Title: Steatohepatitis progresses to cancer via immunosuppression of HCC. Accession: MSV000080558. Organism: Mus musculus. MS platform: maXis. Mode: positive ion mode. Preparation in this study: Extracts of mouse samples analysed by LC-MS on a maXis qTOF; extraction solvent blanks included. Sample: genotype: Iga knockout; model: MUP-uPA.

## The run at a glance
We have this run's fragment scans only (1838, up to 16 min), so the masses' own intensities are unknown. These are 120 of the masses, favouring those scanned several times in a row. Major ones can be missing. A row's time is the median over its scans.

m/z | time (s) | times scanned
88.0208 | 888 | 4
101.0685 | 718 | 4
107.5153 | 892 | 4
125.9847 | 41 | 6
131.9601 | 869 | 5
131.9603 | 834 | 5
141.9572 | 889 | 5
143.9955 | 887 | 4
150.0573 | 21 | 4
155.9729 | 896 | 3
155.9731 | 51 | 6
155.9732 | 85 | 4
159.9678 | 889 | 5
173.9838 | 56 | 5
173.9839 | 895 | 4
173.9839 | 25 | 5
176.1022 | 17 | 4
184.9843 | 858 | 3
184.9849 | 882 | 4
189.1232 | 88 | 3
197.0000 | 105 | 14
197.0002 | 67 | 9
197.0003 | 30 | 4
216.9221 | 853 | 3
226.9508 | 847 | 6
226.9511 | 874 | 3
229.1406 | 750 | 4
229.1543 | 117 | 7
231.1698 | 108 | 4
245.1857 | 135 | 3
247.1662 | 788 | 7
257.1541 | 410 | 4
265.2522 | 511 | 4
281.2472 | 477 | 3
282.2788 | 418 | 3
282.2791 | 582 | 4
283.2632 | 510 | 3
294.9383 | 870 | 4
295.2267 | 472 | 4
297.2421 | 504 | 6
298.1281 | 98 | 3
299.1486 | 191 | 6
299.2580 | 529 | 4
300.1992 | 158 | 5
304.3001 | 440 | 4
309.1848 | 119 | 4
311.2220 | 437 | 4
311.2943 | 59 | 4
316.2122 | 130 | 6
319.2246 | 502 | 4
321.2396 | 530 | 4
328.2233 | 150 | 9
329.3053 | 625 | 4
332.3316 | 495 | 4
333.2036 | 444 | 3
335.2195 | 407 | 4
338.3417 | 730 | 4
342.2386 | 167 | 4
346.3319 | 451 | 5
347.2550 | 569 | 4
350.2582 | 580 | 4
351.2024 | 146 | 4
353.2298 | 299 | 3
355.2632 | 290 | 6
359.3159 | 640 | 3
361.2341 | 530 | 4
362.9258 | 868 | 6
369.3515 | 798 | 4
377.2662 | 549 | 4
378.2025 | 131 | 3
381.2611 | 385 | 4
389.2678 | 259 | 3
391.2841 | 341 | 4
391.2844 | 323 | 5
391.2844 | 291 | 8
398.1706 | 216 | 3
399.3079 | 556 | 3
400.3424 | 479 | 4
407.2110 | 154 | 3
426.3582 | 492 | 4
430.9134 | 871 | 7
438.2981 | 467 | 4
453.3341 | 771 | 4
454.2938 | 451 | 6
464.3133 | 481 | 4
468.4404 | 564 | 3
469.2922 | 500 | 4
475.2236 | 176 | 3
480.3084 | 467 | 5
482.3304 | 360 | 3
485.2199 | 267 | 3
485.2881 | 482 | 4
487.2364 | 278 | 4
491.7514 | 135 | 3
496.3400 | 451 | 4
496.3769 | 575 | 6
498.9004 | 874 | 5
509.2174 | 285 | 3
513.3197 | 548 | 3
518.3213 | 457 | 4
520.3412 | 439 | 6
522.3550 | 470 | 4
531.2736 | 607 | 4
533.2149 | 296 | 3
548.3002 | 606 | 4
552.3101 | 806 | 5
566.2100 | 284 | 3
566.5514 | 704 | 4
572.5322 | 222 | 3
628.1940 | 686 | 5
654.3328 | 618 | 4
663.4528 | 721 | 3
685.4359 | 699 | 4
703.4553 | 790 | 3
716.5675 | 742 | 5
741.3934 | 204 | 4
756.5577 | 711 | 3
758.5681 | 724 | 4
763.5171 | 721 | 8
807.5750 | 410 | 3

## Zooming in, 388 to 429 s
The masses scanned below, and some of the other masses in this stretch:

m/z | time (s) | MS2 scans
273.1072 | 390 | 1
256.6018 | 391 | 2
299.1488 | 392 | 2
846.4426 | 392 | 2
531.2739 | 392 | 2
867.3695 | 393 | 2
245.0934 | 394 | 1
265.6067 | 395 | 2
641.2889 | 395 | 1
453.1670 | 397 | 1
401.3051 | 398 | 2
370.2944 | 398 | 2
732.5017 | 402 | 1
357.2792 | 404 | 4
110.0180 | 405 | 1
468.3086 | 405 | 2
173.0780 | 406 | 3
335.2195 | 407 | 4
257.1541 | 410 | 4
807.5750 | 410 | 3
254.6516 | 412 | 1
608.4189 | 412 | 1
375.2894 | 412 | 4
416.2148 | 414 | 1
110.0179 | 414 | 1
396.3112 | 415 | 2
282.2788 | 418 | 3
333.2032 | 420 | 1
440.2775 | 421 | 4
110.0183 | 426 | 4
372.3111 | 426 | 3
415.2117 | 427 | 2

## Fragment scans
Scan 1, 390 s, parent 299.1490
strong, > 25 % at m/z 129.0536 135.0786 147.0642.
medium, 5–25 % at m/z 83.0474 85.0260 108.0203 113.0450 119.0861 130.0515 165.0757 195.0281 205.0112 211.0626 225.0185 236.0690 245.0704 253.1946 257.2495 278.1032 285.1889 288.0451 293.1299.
Tentative composition C15H23O6+. Much of the strong signal is not assigned to this ion.

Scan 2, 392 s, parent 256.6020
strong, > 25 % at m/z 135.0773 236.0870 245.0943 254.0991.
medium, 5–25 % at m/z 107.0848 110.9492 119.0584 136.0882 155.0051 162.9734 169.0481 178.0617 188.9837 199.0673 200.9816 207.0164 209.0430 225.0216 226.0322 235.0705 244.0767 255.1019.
No formula scored well. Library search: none.

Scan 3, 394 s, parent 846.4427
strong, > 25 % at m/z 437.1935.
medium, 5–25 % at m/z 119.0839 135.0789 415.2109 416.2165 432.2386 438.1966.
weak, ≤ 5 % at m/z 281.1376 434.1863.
Tentative composition C48H64NO12+. Another ion of the same compound would help confirm this.
Peak assignments: 135.0789 = C9H11O+; 415.2109 = C24H31O6+; 434.1863 = C33H24N+; 437.1935 = C26H29O6+

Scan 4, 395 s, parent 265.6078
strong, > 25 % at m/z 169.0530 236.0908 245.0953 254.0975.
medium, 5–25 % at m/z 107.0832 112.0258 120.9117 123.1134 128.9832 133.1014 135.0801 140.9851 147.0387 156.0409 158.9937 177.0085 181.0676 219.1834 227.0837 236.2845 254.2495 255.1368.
No formula scored well. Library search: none.

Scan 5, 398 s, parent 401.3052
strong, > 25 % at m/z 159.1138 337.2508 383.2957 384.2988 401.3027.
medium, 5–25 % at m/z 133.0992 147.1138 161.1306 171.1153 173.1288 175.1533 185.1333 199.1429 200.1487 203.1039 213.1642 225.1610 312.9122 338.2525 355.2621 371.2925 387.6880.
The ion is C26H41O3+.

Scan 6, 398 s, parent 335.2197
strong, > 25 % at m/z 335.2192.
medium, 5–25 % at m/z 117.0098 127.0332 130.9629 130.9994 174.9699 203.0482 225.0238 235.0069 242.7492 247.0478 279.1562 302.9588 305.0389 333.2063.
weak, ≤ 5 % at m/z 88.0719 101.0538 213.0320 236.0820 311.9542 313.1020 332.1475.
Tentative composition C20H31O4+. This scan alone may not settle the call.

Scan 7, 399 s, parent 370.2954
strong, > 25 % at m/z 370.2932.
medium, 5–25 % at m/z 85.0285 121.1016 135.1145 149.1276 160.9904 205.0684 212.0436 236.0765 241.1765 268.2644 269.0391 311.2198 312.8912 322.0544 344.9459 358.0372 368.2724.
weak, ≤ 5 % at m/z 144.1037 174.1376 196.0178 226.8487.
The ion is C21H40NO4+.

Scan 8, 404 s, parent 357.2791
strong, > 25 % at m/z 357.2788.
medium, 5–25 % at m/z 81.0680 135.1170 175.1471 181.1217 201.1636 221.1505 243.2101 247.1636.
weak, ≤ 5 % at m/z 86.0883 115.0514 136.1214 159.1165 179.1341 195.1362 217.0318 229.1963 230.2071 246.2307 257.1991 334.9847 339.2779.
Tentative composition C24H37O2+.

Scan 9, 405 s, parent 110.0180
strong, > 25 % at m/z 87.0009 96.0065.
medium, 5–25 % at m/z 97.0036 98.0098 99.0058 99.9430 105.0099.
Reads as inorganic or metal-containing ion.

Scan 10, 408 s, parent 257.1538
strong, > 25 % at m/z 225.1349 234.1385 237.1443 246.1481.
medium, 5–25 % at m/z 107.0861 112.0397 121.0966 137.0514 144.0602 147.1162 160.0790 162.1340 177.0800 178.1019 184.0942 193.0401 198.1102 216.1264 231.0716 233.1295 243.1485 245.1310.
By mass alone: 147.1162 C11H15+, 121.0966 C4H13N2O2+. No formula scored well. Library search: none.

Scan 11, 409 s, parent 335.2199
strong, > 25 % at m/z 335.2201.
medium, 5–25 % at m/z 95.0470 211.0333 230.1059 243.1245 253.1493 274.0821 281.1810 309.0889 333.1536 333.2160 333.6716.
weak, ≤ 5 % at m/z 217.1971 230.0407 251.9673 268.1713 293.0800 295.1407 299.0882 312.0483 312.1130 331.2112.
Tentative composition C20H31O4+. This scan alone may not settle the call.

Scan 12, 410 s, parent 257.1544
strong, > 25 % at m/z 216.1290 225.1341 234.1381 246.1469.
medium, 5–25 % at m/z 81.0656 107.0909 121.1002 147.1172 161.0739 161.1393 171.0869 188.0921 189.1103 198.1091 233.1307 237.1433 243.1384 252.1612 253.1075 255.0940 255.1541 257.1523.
By mass alone: 121.1002 C9H13+. No formula scored well. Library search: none.

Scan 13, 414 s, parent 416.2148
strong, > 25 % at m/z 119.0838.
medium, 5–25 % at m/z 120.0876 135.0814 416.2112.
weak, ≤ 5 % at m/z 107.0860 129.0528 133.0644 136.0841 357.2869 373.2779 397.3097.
Tentative composition C24H31O6+. What was isolated is the M+1 isotope of that ion.

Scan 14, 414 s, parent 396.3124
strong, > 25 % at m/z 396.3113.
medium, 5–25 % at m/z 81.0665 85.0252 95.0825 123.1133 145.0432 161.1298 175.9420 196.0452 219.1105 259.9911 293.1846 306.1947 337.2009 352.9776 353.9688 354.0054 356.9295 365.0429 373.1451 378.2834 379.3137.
Tentative composition C23H42NO4+. This scan alone may not settle the call.

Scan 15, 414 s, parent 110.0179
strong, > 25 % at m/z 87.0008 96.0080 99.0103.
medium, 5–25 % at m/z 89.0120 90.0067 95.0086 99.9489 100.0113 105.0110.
Probably not a sample metabolite as such: magnesium adduct ion, MgC2H7O2Na+.

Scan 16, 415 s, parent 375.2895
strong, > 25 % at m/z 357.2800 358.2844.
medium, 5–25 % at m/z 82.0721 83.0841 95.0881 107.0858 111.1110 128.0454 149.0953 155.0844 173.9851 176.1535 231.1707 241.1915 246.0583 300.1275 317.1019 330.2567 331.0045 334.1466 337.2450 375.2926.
Tentative composition C24H39O3+.

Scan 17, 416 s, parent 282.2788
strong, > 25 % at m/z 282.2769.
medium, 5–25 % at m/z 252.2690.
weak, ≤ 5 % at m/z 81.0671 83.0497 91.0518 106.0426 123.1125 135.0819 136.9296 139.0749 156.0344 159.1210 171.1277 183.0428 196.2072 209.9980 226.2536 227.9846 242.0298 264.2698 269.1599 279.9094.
Tentative composition C18H36NO+.

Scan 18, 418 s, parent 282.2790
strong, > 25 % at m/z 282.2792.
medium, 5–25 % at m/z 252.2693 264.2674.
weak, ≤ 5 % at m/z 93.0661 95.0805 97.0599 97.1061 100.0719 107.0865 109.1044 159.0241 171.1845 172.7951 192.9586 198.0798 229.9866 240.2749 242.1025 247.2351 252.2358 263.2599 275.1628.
Tentative composition C18H36NO+.

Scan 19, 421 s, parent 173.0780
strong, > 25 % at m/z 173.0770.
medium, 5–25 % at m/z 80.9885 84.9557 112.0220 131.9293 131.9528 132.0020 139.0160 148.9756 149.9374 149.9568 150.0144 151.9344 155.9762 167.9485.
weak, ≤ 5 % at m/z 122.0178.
Tentative composition C6H14NaO4+. The call may need more than this one scan.

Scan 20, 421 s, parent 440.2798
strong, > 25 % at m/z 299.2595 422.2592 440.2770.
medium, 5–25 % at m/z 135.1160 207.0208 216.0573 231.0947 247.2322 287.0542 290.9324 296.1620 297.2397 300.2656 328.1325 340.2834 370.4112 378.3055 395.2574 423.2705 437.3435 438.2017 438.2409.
Tentative composition C27H38NO4+.

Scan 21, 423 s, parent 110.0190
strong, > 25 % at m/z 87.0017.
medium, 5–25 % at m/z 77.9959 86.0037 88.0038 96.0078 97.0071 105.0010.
Reads as inorganic or metal-containing ion. This scan alone may not settle the call.

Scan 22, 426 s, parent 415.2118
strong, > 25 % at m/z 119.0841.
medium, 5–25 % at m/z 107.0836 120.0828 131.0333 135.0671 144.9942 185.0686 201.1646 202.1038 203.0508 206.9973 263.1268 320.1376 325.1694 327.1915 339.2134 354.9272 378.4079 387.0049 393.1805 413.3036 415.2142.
Tentative composition C24H31O6+.
Peak assignments: 119.0841 = C9H11+; 131.0333 = C5H7O4+; 263.1268 = C15H19O4+; 415.2142 = C24H31O6+ (precursor)
Ranked candidates: Schizandrin, COc1cc2c(c(OC)c1OC)-c1c(cc(OC)c(OC)c1OC)CC(C)(O)C(C)C2 as [M+H-H2O]+: 0.26; Dimethyldibenzylidene sorbitol, Cc1ccc(C2OC3COC(c4ccc(C)c(C)c4)OC3C(C(O)CO)O2)cc1C as [M+H]+: 0.04; none of these: 0.70

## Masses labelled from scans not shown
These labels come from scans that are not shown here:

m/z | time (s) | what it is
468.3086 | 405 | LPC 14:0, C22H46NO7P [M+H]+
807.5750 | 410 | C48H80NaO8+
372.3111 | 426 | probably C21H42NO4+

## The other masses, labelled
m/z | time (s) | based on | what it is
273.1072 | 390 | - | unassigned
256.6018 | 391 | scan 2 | unassigned
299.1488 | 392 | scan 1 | tentatively C15H23O6+ (the spectrum may be mixed)
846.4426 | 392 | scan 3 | tentatively C48H64NO12+
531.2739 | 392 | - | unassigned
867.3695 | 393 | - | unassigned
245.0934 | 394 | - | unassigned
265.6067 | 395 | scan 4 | unassigned
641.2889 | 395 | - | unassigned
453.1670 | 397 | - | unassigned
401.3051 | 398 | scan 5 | probably C26H41O3+
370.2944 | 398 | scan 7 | probably C21H40NO4+
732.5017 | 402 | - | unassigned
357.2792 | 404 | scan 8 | tentatively C24H37O2+
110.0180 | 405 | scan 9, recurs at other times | probably an inorganic or metal-containing ion (perhaps background, or a peak's tail)
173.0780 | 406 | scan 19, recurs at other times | tentatively C6H14NaO4+ (perhaps background, or a peak's tail)
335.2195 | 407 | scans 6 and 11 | tentatively C20H31O4+
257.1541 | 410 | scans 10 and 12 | unassigned
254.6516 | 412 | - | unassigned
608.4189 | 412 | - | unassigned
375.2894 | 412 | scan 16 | tentatively C24H39O3+
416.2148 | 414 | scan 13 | perhaps an isotope peak of C24H31O6+
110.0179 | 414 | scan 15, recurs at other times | probably a magnesium adduct ion (perhaps background, or a peak's tail)
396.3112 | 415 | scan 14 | tentatively C23H42NO4+
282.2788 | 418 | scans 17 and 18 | tentatively C18H36NO+
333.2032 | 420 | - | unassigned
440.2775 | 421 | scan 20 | tentatively C27H38NO4+
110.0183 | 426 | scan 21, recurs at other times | probably an inorganic or metal-containing ion (perhaps background, or a peak's tail)
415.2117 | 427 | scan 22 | tentatively C24H31O6+